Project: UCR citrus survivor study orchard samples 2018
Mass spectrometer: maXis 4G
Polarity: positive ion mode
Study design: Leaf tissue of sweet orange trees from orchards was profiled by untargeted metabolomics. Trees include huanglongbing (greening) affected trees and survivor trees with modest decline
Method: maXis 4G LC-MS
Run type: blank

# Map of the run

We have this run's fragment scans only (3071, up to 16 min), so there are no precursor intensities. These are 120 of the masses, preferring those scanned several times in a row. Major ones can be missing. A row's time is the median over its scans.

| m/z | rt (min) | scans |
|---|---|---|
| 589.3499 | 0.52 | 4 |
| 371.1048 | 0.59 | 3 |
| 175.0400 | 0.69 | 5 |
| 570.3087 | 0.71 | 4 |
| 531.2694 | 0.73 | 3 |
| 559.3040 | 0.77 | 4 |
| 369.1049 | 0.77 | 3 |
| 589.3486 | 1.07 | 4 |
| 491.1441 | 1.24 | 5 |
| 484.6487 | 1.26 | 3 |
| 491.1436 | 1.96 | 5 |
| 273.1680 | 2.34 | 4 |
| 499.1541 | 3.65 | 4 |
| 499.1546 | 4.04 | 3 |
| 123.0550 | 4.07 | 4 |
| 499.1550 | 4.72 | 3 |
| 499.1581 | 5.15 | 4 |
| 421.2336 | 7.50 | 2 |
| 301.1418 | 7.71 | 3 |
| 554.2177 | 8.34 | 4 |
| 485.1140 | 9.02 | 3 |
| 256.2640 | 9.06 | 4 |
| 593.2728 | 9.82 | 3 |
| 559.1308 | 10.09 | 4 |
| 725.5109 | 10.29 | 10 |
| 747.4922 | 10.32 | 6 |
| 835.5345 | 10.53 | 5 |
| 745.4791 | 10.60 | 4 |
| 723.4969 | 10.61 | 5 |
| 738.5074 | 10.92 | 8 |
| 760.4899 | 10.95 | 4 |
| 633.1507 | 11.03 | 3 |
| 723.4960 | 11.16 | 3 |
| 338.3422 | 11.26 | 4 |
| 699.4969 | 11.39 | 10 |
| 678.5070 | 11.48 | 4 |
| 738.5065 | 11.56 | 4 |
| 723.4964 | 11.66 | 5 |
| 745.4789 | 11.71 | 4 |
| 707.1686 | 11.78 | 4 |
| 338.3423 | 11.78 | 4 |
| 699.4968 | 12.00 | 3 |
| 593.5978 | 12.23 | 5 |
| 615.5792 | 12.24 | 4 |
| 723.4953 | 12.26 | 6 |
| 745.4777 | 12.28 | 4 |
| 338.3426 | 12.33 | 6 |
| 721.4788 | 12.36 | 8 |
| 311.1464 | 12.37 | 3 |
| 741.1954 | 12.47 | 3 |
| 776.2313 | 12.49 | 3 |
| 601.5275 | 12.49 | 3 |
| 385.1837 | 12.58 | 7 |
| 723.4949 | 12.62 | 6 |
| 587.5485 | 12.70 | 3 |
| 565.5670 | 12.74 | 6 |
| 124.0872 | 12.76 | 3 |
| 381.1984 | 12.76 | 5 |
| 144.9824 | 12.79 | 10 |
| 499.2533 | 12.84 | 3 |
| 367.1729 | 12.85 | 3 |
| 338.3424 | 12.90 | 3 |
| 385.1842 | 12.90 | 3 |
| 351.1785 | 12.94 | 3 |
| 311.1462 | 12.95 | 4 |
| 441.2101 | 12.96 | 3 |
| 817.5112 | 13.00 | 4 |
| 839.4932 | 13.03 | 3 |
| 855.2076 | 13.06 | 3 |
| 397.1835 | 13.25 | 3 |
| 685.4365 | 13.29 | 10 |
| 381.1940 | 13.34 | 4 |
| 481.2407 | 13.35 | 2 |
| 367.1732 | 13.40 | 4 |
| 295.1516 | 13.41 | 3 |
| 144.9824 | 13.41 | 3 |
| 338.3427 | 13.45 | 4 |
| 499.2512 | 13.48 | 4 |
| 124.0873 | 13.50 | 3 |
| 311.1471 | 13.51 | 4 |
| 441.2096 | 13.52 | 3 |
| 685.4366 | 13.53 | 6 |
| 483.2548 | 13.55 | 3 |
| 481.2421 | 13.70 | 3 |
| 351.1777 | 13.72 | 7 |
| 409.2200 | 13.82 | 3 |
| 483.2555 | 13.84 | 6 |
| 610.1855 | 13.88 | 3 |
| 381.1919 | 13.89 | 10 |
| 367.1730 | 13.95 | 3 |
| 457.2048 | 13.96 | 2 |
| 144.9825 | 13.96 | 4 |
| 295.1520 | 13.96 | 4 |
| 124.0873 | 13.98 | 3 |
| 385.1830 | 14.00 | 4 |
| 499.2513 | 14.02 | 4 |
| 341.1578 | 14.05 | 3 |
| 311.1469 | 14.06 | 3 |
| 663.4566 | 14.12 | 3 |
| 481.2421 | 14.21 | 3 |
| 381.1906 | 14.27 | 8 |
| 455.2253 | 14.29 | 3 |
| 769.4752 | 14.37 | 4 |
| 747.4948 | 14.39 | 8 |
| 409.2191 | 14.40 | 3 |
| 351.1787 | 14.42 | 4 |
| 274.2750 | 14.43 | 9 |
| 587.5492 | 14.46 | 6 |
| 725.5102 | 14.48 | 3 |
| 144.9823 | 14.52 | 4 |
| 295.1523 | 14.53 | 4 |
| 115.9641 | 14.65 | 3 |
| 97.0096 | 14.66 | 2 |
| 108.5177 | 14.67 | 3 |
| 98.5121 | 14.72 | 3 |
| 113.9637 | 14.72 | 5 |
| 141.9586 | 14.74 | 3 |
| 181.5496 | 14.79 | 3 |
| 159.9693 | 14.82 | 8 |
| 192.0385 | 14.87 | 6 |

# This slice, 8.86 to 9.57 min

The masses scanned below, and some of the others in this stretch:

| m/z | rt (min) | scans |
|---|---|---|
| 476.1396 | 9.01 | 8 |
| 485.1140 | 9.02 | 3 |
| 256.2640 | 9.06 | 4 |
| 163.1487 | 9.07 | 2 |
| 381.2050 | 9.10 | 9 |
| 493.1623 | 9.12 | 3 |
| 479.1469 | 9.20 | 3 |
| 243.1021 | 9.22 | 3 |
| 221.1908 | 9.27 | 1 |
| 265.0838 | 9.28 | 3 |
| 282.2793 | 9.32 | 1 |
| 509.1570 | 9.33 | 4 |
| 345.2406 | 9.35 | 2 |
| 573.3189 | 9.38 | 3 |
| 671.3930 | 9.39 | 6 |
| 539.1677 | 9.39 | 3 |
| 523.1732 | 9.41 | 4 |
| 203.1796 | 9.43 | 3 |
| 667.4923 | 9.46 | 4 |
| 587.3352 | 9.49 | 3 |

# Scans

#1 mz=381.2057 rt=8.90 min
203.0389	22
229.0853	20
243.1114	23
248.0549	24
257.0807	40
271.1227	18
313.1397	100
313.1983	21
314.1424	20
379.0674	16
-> Ion formula probably C24H29O4+. This scan alone may not settle the call. Some main peaks are unassigned, so the spectrum may be mixed.

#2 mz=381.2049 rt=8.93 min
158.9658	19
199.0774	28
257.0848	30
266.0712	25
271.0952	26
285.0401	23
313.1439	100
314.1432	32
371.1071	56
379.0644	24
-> Ion formula probably C22H30NaO4+. This scan alone may not settle the call. Some main peaks are unassigned, so the spectrum may be mixed.

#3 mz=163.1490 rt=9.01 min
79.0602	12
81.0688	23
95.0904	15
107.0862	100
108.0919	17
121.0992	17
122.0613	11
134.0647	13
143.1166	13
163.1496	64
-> Ion formula probably C12H19+. This scan alone may not settle the call.

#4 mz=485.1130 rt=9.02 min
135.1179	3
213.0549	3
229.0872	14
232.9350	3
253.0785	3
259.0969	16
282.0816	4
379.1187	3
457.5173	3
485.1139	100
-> Ion formula probably C23H21F3N2NaO3S+. This ion alone may not settle the call. (p = 0.59).
Assigned peaks:
- 485.1139 C23H21F3N2NaO3S+ (precursor)
- 379.1187 C20H21F2O3S+

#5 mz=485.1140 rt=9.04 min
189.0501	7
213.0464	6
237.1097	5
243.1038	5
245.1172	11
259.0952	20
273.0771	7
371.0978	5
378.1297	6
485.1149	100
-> Unknown.

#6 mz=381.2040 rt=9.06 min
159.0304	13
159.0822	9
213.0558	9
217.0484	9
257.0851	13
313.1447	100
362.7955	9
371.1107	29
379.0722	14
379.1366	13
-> Ion formula probably C22H30NaO4+.

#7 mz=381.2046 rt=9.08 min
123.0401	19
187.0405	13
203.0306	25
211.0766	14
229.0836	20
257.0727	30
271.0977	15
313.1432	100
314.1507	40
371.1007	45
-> Ion formula probably C24H29O4+. This scan alone may not settle the call.

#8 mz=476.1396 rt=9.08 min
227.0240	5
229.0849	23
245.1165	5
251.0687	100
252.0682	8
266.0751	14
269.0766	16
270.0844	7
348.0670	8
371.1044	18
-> Not annotated.

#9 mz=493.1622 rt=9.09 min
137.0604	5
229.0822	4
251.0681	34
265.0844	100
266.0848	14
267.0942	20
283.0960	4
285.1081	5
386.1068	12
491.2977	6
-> Likely formula C29H26O6 ([M+Na]+, ion C29H26NaO6+). This scan alone may not settle the call. (p = 0.77).
Assigned peaks:
- 265.0844 C15H14NaO3+
- 251.0681 C14H12NaO3+
- 137.0604 C8H9O2+

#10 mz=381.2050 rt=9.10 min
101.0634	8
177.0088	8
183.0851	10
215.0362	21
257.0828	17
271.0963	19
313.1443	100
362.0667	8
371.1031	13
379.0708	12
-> Ion formula probably C24H29O4+. This scan alone may not settle the call. (p = 0.81).
Assigned peaks:
- 313.1443 C19H21O4+ (loss of C5H8)
- 271.0963 C16H15O4+

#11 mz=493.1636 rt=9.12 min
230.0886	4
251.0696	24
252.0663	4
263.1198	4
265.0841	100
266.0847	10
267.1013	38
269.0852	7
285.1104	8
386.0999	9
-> Ion formula probably C29H26NaO6+. (p = 0.69).
Assigned peaks:
- 285.1104 C15H18NaO4+
- 267.1013 C17H15O3+
- 265.0841 C15H14NaO3+
- 251.0696 C16H11O3+

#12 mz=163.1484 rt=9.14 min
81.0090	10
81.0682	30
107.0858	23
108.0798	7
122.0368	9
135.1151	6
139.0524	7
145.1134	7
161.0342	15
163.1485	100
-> Ion formula C12H19+; adduct and structure open. This scan alone may not settle the call.

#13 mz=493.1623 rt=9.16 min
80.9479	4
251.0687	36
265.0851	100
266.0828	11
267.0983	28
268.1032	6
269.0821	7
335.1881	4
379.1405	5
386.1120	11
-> Ion formula probably C29H26NaO6+. (p = 0.69).
Assigned peaks:
- 386.1120 C22H19NaO5+•
- 269.0821 C16H13O4+
- 267.0983 C15H16NaO3+
- 251.0687 C14H12NaO3+

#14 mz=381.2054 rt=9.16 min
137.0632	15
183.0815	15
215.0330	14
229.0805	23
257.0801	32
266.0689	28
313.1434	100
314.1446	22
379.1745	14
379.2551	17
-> Ion formula probably C24H29O4+. This scan alone may not settle the call. Some main peaks are unassigned, so the spectrum may be mixed.

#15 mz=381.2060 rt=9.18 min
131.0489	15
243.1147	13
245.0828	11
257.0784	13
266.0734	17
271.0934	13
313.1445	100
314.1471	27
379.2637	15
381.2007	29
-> Ion formula probably C24H29O4+.

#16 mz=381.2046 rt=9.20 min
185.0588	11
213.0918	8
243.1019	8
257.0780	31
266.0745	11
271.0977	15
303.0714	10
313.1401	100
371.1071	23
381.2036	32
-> Ion formula probably C24H29O4+. This scan alone may not settle the call. Some main peaks are unassigned, so the spectrum may be mixed.

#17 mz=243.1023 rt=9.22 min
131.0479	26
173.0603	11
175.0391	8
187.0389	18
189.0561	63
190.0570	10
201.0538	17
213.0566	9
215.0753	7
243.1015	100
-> Ion formula C15H15O3+; adduct and structure open. This scan alone may not settle the call.

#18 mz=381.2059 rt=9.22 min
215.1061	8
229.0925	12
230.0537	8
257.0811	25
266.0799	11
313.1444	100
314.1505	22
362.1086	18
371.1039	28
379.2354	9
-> Ion formula probably C24H29O4+. (p = 0.57).
Assigned peaks:
- 313.1444 C19H21O4+ (loss of C5H8)
- 257.0811 C15H13O4+
- 215.1061 C14H15O2+

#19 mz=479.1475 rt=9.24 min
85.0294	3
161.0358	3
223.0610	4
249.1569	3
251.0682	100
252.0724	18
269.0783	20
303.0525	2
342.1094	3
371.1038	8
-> Ion formula C28H24NaO6+; adduct and structure open. This scan alone may not settle the call. (p = 0.97).
Assigned peaks:
- 371.1038 C25H16NaO2+
- 269.0783 C14H14NaO4+
- 251.0682 C14H12NaO3+

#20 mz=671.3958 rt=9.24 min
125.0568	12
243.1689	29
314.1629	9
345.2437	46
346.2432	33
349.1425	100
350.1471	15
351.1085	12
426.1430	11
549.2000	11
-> [M+H]+ of C38H50N6O5; a weak lead is COc1ccc(C23CCC(CN(C(=O)C4CCC(OC(=O)N5CC(O)C5)CC4)c4nccc(-c5cnn(C(C)C)c5)n4)(CC2)CC3)cc1C or something close to it. This scan alone may not settle the call. (p = 0.51).
Assigned peaks:
- 351.1085 C18H15N4O4+
- 345.2437 C22H33O3+

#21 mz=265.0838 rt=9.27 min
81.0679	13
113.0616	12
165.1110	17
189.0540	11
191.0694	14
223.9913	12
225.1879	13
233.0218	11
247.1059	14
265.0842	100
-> Ion formula C15H14NaO3+; adduct and structure open. This ion alone may not settle the call.

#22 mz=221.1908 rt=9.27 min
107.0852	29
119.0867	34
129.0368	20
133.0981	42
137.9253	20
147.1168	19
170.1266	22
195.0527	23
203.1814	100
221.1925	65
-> Mass differences fit H2O to 203.1814. Low-mass fragments fit 147.1168 C11H15+, 107.0852 C8H11+.

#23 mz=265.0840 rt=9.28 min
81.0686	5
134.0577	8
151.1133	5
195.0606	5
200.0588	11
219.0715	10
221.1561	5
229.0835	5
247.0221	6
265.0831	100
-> Ion formula C15H14NaO3+; adduct and structure open. This ion alone may not settle the call.

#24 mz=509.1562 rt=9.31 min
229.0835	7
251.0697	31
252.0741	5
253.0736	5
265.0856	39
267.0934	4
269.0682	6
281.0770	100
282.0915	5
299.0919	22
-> Likely metal adduct ion. (p = 0.57)

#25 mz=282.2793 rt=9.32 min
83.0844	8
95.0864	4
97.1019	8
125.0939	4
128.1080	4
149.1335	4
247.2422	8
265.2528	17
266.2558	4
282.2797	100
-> Probably FA 18:1 amide, C18H35NO, as [M+H]+. (p = 0.74).
Assigned peaks:
- 282.2797 C18H36NO+ (precursor)
- 265.2528 C18H33O+ (loss of NH3)
- 247.2422 C18H31+ (loss of H2O + NH3)
- 149.1335 C11H17+
- 128.1080 C7H14NO+
- 97.1019 C7H13+
- 95.0864 C7H11+

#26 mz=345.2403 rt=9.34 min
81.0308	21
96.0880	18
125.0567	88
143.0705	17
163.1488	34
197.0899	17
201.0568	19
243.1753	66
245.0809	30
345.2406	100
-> Ion formula probably C20H34NaO3+.

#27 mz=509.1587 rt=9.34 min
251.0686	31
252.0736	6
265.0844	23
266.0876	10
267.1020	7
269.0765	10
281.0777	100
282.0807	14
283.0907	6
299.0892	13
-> Tentative formulas, best first: C23H29N2O9S+, score 0.15.

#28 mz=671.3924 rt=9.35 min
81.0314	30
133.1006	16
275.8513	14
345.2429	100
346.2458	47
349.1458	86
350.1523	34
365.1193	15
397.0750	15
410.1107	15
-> [M+H]+ of C38H50N6O5; a weak lead is COc1ccc(C23CCC(CN(C(=O)C4CCC(OC(=O)N5CC(O)C5)CC4)c4nccc(-c5cnn(C(C)C)c5)n4)(CC2)CC3)cc1C or something close to it. This scan alone may not settle the call. (p = 0.51).
Assigned peaks:
- 365.1193 C25H17O3+
- 345.2429 C22H33O3+
- 133.1006 C10H13+
- 81.0314 C3H3N3+•

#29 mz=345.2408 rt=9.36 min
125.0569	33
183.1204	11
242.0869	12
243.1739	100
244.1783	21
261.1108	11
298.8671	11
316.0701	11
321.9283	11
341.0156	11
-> Ion formula probably C20H34NaO3+. This scan alone may not settle the call. (p = 0.77).
Assigned peaks:
- 243.1739 C17H23O+
- 125.0569 C5H10NaO2+

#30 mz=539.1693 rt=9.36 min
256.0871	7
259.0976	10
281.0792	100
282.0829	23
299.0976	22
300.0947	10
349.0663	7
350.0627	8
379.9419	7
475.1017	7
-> Ion formula probably C30H28NaO8+. (p = 0.89).
Assigned peaks:
- 281.0792 C15H14NaO4+
- 259.0976 C15H15O4+

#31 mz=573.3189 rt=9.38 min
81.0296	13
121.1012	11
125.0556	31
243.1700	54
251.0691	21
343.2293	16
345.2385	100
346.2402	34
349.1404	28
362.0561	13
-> Low-mass fragments fit 121.1012 C9H13+.

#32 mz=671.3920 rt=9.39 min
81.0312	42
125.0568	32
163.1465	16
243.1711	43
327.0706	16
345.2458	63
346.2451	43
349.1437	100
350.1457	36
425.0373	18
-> Ion formula probably C38H51N6O5+. (p = 0.57).
Assigned peaks:
- 346.2451 C15H32N5O4+
- 345.2458 C25H31N+•
- 243.1711 C12H23N2O3+

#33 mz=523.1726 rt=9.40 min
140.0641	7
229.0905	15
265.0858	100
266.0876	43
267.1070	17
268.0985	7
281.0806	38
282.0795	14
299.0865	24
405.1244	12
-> Unassigned.

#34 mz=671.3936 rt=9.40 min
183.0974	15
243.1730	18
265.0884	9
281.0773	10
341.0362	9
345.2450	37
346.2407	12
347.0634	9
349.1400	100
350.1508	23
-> Ion formula probably C38H51N6O5+. This scan alone may not settle the call. (p = 0.72).
Assigned peaks:
- 350.1508 C20H20N3O3+
- 349.1400 C18H17N6O2+
- 346.2407 C24H30N2+•
- 345.2450 C25H31N+•
- 281.0773 C13H9N6O2+
- 243.1730 C15H21N3+•
- 183.0974 C5H15N2O5+

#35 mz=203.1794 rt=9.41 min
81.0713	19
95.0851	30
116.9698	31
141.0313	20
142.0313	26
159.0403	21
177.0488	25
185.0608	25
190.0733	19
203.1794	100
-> Ion formula probably C15H23+. Some main peaks are unassigned, so the spectrum may be mixed.

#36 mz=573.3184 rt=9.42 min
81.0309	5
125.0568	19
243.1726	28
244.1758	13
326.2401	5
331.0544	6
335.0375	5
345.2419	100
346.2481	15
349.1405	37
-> Ion formula probably C34H46NaO6+. (p = 0.57).
Assigned peaks:
- 349.1405 C20H22NaO4+
- 243.1726 C15H24NaO+
- 125.0568 C5H10NaO2+
- 81.0309 C3H6NaO+

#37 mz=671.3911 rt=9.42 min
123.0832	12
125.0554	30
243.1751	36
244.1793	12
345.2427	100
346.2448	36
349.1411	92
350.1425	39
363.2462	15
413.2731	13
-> Ion formula probably C38H51N6O5+. (p = 0.63).
Assigned peaks:
- 413.2731 C29H35NO+•
- 349.1411 C18H17N6O2+
- 345.2427 C22H33O3+
- 243.1751 C17H23O+
- 125.0554 C2H9N2O4+

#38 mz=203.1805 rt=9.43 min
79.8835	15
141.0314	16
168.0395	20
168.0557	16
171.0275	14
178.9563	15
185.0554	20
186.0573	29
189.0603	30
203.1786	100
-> Ion formula probably C15H23+. This scan alone may not settle the call. Some main peaks are unassigned, so the spectrum may be mixed.

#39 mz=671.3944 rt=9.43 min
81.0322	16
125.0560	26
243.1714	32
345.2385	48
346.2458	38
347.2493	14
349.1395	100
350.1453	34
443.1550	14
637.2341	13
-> Likely formula C38H50N6O5 ([M+H]+, ion C38H51N6O5+). This scan alone may not settle the call. (p = 0.70).
Assigned peaks:
- 349.1395 C18H17N6O2+
- 346.2458 C15H32N5O4+
- 243.1714 C12H23N2O3+
- 125.0560 C2H9N2O4+
- 81.0322 C3H3N3+•

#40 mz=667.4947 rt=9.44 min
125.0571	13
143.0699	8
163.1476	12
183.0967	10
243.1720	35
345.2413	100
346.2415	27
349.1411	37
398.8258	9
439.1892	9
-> Low-mass fragments fit 163.1476 C12H19+.

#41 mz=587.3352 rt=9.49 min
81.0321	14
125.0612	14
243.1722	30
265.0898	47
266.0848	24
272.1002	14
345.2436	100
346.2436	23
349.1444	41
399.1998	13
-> No annotation.

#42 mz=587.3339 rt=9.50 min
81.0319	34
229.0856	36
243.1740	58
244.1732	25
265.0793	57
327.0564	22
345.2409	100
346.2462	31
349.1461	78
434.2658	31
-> No annotation.

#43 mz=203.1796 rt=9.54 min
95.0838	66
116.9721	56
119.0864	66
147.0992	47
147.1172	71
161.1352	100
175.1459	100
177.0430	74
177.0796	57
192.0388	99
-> Mass differences fit C4H8 to 147.1172. Low-mass fragments fit 147.1172 C11H15+, 119.0864 C9H11+.

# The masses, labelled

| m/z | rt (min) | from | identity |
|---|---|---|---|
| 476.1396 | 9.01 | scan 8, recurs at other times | unknown (perhaps background, or a peak's tail) |
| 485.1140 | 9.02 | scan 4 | tentatively C23H21F3N2NaO3S+ |
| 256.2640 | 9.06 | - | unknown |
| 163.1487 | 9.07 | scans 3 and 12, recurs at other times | tentatively C12H19+ (perhaps background, or a peak's tail) |
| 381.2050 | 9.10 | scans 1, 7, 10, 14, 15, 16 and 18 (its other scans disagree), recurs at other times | tentatively C24H29O4+ (the spectrum may be mixed) (perhaps background, or a peak's tail) |
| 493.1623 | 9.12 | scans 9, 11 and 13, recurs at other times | probably C29H26O6 [M+Na]+ (perhaps background, or a peak's tail) |
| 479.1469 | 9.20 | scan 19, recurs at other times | probably C28H24NaO6+ (perhaps background, or a peak's tail) |
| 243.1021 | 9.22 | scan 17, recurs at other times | probably C15H15O3+ (perhaps background, or a peak's tail) |
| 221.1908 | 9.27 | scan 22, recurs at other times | unknown (perhaps background, or a peak's tail) |
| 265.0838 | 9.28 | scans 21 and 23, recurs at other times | probably C15H14NaO3+ (perhaps background, or a peak's tail) |
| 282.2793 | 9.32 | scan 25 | likely FA 18:1 amide, C18H35NO [M+H]+, usually a lab contaminant |
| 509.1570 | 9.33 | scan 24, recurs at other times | probably a metal adduct ion (perhaps background, or a peak's tail) |
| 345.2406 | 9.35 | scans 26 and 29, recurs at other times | tentatively C20H34NaO3+ (perhaps background, or a peak's tail) |
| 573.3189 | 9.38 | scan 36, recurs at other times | tentatively C34H46NaO6+ (perhaps background, or a peak's tail) |
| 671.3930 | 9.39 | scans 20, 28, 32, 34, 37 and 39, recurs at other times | tentatively COc1ccc(C23CCC(CN(C(=O)C4CCC(OC(=O)N5CC(O)C5)CC4)c4nccc(-c5cnn(C(C)C)c5)n4)(CC2)CC3)cc1C or an isomer, C38H50N6O5 [M+H]+ (perhaps background, or a peak's tail) |
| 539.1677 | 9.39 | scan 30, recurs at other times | tentatively C30H28NaO8+ (perhaps background, or a peak's tail) |
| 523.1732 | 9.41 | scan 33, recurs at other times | unknown (perhaps background, or a peak's tail) |
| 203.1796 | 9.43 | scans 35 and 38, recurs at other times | tentatively C15H23+ (the spectrum may be mixed) (perhaps background, or a peak's tail) |
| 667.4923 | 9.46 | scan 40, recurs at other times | unknown (perhaps background, or a peak's tail) |
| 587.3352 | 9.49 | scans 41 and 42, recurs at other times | unknown (perhaps background, or a peak's tail) |